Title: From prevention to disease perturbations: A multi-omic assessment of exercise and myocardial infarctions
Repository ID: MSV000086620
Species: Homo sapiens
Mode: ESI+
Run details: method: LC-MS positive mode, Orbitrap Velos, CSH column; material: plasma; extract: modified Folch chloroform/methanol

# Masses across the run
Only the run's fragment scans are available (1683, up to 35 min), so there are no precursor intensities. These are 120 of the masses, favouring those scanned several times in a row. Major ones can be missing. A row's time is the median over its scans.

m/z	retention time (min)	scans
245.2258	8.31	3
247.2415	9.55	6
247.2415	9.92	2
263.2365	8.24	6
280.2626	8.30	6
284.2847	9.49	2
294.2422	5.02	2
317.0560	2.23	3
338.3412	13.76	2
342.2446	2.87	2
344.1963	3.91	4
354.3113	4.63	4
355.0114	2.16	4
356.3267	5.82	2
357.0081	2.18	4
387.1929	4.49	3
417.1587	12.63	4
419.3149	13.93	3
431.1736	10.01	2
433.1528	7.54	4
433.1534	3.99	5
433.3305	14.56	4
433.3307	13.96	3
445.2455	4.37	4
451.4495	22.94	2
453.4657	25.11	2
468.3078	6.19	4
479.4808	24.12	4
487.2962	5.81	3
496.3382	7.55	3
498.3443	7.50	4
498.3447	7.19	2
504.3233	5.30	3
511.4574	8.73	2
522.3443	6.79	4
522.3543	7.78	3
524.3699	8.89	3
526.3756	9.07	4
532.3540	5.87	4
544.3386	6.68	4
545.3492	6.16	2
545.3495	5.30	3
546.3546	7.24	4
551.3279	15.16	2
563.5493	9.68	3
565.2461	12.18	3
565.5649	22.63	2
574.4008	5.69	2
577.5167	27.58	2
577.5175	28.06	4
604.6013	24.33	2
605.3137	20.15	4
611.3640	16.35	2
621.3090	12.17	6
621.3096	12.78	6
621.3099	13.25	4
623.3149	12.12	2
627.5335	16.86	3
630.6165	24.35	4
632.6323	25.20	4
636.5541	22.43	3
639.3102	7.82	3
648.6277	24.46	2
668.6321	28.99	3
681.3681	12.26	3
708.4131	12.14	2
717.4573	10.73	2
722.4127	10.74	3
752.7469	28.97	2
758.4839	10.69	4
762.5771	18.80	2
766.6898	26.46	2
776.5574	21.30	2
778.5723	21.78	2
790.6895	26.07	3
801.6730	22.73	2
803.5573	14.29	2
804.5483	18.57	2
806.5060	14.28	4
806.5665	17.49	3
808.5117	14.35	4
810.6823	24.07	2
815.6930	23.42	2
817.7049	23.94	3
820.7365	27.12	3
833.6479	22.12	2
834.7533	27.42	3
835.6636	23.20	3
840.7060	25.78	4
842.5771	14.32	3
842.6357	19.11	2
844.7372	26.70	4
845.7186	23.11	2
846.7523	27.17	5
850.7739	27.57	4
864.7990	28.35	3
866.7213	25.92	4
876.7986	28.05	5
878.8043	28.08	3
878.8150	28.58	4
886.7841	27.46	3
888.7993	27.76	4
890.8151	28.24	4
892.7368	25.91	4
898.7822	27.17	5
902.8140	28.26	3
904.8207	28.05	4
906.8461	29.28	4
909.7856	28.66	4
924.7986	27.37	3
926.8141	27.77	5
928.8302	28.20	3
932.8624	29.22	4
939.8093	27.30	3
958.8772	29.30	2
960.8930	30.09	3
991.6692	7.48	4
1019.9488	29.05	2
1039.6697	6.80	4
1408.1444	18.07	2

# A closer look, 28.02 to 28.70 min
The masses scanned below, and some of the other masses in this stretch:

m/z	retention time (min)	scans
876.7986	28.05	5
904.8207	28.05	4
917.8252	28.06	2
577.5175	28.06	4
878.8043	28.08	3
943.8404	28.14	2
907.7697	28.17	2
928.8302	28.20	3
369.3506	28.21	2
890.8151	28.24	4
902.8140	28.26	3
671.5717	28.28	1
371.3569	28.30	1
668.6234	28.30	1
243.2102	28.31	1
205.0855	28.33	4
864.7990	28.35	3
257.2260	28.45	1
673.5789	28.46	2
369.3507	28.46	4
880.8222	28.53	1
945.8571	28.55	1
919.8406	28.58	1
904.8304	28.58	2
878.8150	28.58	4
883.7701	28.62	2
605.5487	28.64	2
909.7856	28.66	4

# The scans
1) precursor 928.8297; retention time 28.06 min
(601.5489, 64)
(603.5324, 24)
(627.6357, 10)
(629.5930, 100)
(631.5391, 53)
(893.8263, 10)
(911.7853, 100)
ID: Composition C59H110NO6+; not identified further.

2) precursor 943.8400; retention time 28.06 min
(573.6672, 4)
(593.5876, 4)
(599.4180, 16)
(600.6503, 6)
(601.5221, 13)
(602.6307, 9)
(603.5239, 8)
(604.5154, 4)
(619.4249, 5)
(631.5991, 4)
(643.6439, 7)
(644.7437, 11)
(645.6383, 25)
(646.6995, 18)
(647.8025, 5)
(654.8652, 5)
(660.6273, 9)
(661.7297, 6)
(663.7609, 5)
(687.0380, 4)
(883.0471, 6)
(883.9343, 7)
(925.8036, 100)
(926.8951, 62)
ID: Best ion formula, uncertain: C59H111N2O6+. Another ion of the same compound would help confirm this.

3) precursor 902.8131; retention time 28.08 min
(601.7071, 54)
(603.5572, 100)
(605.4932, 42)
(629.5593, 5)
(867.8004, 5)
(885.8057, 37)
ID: Best ion formula, uncertain: C57H108NO6+. This scan alone may not settle the call.

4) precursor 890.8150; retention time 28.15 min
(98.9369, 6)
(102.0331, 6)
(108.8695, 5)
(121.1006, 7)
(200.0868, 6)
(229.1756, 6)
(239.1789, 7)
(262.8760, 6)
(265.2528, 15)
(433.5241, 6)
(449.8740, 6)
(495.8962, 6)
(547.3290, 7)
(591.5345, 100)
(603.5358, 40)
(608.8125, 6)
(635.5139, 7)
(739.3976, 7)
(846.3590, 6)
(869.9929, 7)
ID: triacylglycerol; TG 53:2; C56H104O6; [M+NH4]+.
Annotated peaks:
- 102.0331 C7H4N+
- 121.1006 C9H13+
- 239.1789 C18H23+
- 265.2528 C18H33O+
- 591.5345 C38H71O4+
- 603.5358 C39H71O4+

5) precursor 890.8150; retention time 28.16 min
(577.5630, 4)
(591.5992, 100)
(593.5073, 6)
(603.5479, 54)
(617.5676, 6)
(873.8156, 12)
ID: Best ion formula, uncertain: C56H108NO6+.

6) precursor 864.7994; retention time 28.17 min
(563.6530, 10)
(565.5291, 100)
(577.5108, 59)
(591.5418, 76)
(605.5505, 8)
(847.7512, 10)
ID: Composition C54H106NO6+; not identified further.

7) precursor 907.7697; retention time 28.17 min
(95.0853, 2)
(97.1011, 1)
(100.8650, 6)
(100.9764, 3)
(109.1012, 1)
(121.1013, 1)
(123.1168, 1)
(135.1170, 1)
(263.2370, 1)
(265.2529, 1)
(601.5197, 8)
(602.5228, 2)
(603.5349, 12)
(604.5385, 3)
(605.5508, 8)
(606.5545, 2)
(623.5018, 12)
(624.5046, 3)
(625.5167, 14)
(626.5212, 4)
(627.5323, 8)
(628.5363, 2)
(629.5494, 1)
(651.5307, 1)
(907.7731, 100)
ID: Ion C57H104NaO6+, likely [M+Na]+ of C57H104O6; structure open. Confidence 0.98.
Annotated peaks:
- 95.0853 C7H11+
- 97.1011 C7H13+
- 109.1012 C8H13+
- 121.1013 C9H13+
- 123.1168 C9H15+
- 135.1170 C10H15+
- 263.2370 C18H31O+
- 265.2529 C18H33O+
- 601.5197 C39H69O4+
- 603.5349 C39H71O4+
- 605.5508 C39H73O4+
- 623.5018 C39H68NaO4+
- 651.5307 C41H72NaO4+
- 907.7731 precursor

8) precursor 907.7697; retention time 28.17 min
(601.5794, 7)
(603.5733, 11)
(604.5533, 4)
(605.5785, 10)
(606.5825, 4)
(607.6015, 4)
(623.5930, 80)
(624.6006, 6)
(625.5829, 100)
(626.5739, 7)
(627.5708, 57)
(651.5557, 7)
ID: Composition C57H104NaO6+; not identified further. This scan alone may not settle the call.

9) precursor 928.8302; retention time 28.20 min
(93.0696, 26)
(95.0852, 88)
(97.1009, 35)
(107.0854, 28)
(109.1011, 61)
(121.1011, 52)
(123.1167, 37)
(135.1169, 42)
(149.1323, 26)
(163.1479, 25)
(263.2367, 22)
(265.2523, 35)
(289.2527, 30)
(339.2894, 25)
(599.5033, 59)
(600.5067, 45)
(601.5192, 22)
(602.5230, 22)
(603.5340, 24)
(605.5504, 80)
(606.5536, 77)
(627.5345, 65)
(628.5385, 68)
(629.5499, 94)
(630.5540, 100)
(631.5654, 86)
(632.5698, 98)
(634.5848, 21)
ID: Lipid: TG 56:4 (C59H106O6, [M+NH4]+).
Annotated peaks:
- 93.0696 C7H9+
- 95.0852 C7H11+
- 97.1009 C7H13+
- 107.0854 C8H11+
- 109.1011 C8H13+
- 121.1011 C9H13+
- 123.1167 C9H15+
- 135.1169 C10H15+
- 149.1323 C11H17+
- 163.1479 C12H19+
- 263.2367 C18H31O+
- 265.2523 C18H33O+
- 289.2527 C20H33O+
- 339.2894 C21H39O3+
- 599.5033 C39H67O4+
- 601.5192 C39H69O4+
- 603.5340 C39H71O4+
- 605.5504 C39H73O4+
- 627.5345 C41H71O4+
- 629.5499 C41H73O4+
- 631.5654 C41H75O4+

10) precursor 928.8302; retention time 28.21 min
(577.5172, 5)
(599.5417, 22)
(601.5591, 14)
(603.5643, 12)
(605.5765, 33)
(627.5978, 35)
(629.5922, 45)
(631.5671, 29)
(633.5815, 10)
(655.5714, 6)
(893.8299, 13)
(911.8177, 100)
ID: Composition C59H110NO6+; not identified further. This scan alone may not settle the call.

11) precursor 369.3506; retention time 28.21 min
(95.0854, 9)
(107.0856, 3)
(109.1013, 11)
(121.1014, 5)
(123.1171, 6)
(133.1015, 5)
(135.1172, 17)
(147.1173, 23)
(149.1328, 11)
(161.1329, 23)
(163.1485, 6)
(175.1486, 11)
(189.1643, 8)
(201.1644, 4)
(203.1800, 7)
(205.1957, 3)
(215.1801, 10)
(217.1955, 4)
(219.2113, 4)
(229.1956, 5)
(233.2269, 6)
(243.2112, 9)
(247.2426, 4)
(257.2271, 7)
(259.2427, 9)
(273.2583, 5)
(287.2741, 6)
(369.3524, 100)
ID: Composition C27H45+; not identified further. Confidence 1.00.
Annotated peaks:
- 95.0854 C7H11+
- 107.0856 C8H11+
- 109.1013 C8H13+
- 121.1014 C9H13+
- 123.1171 C9H15+
- 133.1015 C10H13+
- 135.1172 C10H15+
- 147.1173 C11H15+
- 149.1328 C11H17+
- 161.1329 C12H17+
- 163.1485 C12H19+
- 175.1486 C13H19+ loss of C14H26
- 189.1643 C14H21+ loss of C13H24
- 201.1644 C15H21+ loss of C12H24
- 203.1800 C15H23+ loss of C12H22
- 205.1957 C15H25+ loss of C12H20
- 215.1801 C16H23+ loss of C11H22
- 217.1955 C16H25+ loss of C11H20
- 219.2113 C16H27+ loss of C11H18
- 229.1956 C17H25+ loss of C10H20
- 233.2269 C17H29+ loss of C10H16
- 243.2112 C18H27+ loss of C9H18
- 247.2426 C18H31+ loss of C9H14
- 257.2271 C19H29+ loss of C8H16
- 259.2427 C19H31+ loss of C8H14
- 273.2583 C20H33+ loss of C7H12
- 287.2741 C21H35+ loss of C6H10
- 369.3524 precursor

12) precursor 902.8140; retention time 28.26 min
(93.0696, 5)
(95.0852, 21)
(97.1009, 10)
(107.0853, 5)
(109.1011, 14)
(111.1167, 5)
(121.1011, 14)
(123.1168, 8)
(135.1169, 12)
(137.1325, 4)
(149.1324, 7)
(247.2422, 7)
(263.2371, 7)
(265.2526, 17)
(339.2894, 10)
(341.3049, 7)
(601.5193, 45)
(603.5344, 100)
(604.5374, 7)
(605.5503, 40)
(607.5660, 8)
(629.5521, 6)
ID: Level 3: TG 54:3 | C57H104O6 | [M+NH4]+.
Annotated peaks:
- 93.0696 C7H9+
- 95.0852 C7H11+
- 97.1009 C7H13+
- 107.0853 C8H11+
- 109.1011 C8H13+
- 111.1167 C8H15+
- 121.1011 C9H13+
- 123.1168 C9H15+
- 135.1169 C10H15+
- 137.1325 C10H17+
- 149.1324 C11H17+
- 247.2422 C18H31+
- 263.2371 C18H31O+
- 265.2526 C18H33O+
- 339.2894 C21H39O3+
- 341.3049 C21H41O3+
- 601.5193 C39H69O4+
- 603.5344 C39H71O4+
- 605.5503 C39H73O4+
- 607.5660 C39H75O4+
- 629.5521 C41H73O4+

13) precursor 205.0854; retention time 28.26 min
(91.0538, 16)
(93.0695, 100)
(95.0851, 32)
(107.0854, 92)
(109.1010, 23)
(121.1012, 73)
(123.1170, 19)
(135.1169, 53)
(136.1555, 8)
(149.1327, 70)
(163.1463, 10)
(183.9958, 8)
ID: Composition C12H13O3+; not identified further. Confidence 0.97.
Annotated peaks:
- 91.0538 C7H7+ loss of C5H6O3
- 93.0695 C7H9+ loss of C5H4O3
- 107.0854 C8H11+ loss of C4H2O3
- 121.1012 C9H13+ loss of C3O3

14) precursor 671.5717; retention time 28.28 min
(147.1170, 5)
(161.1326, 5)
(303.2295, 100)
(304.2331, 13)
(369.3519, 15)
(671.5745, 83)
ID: Tentatively the lipid CE 18:2 (C45H76O2, [M+Na]+). Confidence 0.58.
Annotated peaks:
- 147.1170 C11H15+
- 161.1326 C12H17+
- 303.2295 C18H32NaO2+
- 369.3519 C27H45+
- 671.5745 precursor

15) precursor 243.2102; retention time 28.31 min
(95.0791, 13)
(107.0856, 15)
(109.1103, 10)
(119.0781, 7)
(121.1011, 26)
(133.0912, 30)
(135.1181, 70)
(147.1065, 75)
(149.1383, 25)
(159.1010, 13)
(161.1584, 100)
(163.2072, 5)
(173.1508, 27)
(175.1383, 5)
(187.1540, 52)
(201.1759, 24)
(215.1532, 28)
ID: Composition C18H27+; not identified further. This scan alone may not settle the call. Much of the strong signal is not assigned to this ion.

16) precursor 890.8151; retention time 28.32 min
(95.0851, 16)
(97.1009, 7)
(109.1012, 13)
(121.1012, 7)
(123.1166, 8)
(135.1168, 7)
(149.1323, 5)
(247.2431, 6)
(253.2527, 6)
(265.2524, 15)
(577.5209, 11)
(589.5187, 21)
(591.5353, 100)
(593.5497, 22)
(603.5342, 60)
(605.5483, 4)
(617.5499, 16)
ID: [M+NH4]+ of TG 53:2, C56H104O6 (rule-based lipid annotation). Only the total of carbons and double bonds is known.
Annotated peaks:
- 95.0851 C7H11+
- 97.1009 C7H13+
- 109.1012 C8H13+
- 121.1012 C9H13+
- 123.1166 C9H15+
- 135.1168 C10H15+
- 149.1323 C11H17+
- 253.2527 C17H33O+
- 265.2524 C18H33O+
- 577.5209 C37H69O4+
- 589.5187 C38H69O4+
- 591.5353 C38H71O4+
- 593.5497 C38H73O4+
- 603.5342 C39H71O4+
- 605.5483 C39H73O4+
- 617.5499 C40H73O4+

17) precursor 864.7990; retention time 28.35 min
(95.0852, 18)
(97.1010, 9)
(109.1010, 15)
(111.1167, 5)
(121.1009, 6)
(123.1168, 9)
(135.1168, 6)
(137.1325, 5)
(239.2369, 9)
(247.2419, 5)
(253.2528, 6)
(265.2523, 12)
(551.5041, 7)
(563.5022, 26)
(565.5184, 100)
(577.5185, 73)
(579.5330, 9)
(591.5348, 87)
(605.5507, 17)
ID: [M+NH4]+ of TG 51:1, C54H102O6 (rule-based lipid annotation).
Annotated peaks:
- 95.0852 C7H11+
- 97.1010 C7H13+
- 109.1010 C8H13+
- 111.1167 C8H15+
- 121.1009 C9H13+
- 123.1168 C9H15+
- 135.1168 C10H15+
- 137.1325 C10H17+
- 239.2369 C16H31O+
- 247.2419 C18H31+
- 253.2528 C17H33O+
- 265.2523 C18H33O+
- 551.5041 C35H67O4+
- 563.5022 C36H67O4+
- 565.5184 C36H69O4+
- 577.5185 C37H69O4+
- 579.5330 C37H71O4+
- 591.5348 C38H71O4+
- 605.5507 C39H73O4+

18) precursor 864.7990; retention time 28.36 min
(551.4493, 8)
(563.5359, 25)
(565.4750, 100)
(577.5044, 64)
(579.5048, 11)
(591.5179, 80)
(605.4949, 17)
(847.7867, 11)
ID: Best ion formula, uncertain: C54H106NO6+. This scan alone may not settle the call.

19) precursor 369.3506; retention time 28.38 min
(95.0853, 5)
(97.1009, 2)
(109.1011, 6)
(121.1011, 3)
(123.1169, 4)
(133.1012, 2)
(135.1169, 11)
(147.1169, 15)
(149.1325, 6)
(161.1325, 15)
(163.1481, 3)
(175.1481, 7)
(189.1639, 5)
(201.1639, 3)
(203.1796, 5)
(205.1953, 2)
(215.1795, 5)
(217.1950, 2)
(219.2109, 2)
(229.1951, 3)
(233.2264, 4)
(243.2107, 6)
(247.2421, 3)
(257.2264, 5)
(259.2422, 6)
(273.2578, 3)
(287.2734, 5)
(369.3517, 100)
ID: Composition C27H45+; not identified further. Confidence 1.00.
Annotated peaks:
- 95.0853 C7H11+
- 97.1009 C7H13+
- 109.1011 C8H13+
- 121.1011 C9H13+
- 123.1169 C9H15+
- 133.1012 C10H13+
- 135.1169 C10H15+
- 147.1169 C11H15+
- 149.1325 C11H17+
- 161.1325 C12H17+
- 163.1481 C12H19+
- 175.1481 C13H19+ loss of C14H26
- 189.1639 C14H21+ loss of C13H24
- 201.1639 C15H21+ loss of C12H24
- 203.1796 C15H23+ loss of C12H22
- 205.1953 C15H25+ loss of C12H20
- 215.1795 C16H23+ loss of C11H22
- 217.1950 C16H25+ loss of C11H20
- 219.2109 C16H27+ loss of C11H18
- 229.1951 C17H25+ loss of C10H20
- 233.2264 C17H29+ loss of C10H16
- 243.2107 C18H27+ loss of C9H18
- 247.2421 C18H31+ loss of C9H14
- 257.2264 C19H29+ loss of C8H16
- 259.2422 C19H31+ loss of C8H14
- 273.2578 C20H33+ loss of C7H12
- 287.2734 C21H35+ loss of C6H10
- 369.3517 precursor

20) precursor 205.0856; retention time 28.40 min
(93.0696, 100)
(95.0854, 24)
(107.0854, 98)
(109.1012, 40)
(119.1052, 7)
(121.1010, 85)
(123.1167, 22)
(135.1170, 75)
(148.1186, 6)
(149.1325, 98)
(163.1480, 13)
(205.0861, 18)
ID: Composition C12H13O3+; not identified further. Confidence 0.97.
Annotated peaks:
- 93.0696 C7H9+ loss of C5H4O3
- 107.0854 C8H11+ loss of C4H2O3
- 121.1010 C9H13+ loss of C3O3
- 205.0861 precursor

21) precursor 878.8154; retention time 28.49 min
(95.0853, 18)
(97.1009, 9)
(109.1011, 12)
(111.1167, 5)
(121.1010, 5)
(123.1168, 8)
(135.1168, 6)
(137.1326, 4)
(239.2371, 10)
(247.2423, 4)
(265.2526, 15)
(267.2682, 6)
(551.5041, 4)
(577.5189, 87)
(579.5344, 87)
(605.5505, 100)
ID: triacylglycerol; TG 52:1; C55H104O6; [M+NH4]+.
Annotated peaks:
- 95.0853 C7H11+
- 97.1009 C7H13+
- 109.1011 C8H13+
- 111.1167 C8H15+
- 121.1010 C9H13+
- 123.1168 C9H15+
- 135.1168 C10H15+
- 137.1326 C10H17+
- 239.2371 C16H31O+
- 247.2423 C18H31+
- 265.2526 C18H33O+
- 267.2682 C18H35O+
- 551.5041 C35H67O4+
- 577.5189 C37H69O4+
- 579.5344 C37H71O4+
- 605.5505 C39H73O4+

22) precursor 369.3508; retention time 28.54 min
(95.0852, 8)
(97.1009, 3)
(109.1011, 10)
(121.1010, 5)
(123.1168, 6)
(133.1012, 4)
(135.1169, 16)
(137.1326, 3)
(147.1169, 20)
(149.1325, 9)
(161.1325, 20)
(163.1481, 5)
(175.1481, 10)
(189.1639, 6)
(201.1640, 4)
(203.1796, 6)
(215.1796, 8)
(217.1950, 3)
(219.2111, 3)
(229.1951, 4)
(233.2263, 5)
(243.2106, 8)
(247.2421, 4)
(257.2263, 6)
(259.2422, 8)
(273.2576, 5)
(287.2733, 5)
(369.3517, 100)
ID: Composition C27H45+; not identified further. Confidence 1.00.
Annotated peaks:
- 95.0852 C7H11+
- 97.1009 C7H13+
- 109.1011 C8H13+
- 121.1010 C9H13+
- 123.1168 C9H15+
- 133.1012 C10H13+
- 135.1169 C10H15+
- 137.1326 C10H17+
- 147.1169 C11H15+
- 149.1325 C11H17+
- 161.1325 C12H17+
- 163.1481 C12H19+
- 175.1481 C13H19+ loss of C14H26
- 189.1639 C14H21+ loss of C13H24
- 201.1640 C15H21+ loss of C12H24
- 203.1796 C15H23+ loss of C12H22
- 215.1796 C16H23+ loss of C11H22
- 217.1950 C16H25+ loss of C11H20
- 219.2111 C16H27+ loss of C11H18
- 229.1951 C17H25+ loss of C10H20
- 233.2263 C17H29+ loss of C10H16
- 243.2106 C18H27+ loss of C9H18
- 247.2421 C18H31+ loss of C9H14
- 257.2263 C19H29+ loss of C8H16
- 259.2422 C19H31+ loss of C8H14
- 273.2576 C20H33+ loss of C7H12
- 287.2733 C21H35+ loss of C6H10
- 369.3517 precursor

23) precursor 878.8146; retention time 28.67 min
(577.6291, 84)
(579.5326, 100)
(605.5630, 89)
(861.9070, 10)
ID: Ion C55H108NO6+, likely [M+NH4]+ of C55H104O6; structure open. Confidence 0.99.
Annotated peaks:
- 577.6291 C40H81O+
- 579.5326 C37H71O4+

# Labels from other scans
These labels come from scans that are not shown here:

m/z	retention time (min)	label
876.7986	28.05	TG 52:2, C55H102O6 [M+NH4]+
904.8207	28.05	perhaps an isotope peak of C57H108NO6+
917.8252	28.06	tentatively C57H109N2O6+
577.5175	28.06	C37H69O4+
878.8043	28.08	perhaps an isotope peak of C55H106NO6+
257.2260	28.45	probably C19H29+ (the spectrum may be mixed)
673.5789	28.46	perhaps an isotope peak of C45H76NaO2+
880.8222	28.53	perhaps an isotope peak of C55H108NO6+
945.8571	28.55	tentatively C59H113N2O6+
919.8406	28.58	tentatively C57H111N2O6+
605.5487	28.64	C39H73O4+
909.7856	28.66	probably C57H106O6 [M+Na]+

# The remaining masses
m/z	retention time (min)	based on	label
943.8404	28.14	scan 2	tentatively C59H111N2O6+
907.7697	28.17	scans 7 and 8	probably C57H104O6 [M+Na]+
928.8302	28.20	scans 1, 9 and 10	TG 56:4, C59H106O6 [M+NH4]+
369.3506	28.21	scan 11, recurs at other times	C27H45+ (perhaps background, or a peak's tail)
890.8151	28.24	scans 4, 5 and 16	TG 53:2, C56H104O6 [M+NH4]+
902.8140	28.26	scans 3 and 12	TG 54:3, C57H104O6 [M+NH4]+
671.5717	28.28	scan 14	tentatively CE 18:2, C45H76O2 [M+Na]+
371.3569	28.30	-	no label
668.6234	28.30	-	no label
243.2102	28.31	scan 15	probably C18H27+ (the spectrum may be mixed)
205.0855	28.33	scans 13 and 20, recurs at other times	C12H13O3+ (perhaps background, or a peak's tail)
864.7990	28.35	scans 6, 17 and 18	TG 51:1, C54H102O6 [M+NH4]+
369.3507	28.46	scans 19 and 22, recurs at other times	C27H45+ (perhaps background, or a peak's tail)
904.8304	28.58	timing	probably [M+NH4]+ of the molecule that gives 909.7856 (C57H106O6)
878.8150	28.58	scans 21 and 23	TG 52:1, C55H104O6 [M+NH4]+
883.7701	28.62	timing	probably [M+Na]+ of the molecule that gives 878.8150 (TG 52:1)

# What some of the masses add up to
- At 28.58 min, 2 masses probably come from one molecule, TG 52:1 (C55H104O6): 878.8150 [M+NH4]+ and 883.7701 [M+Na]+.
- At 28.66 min, 2 masses probably come from one molecule, C57H106O6: 909.7856 [M+Na]+ and 904.8304 [M+NH4]+.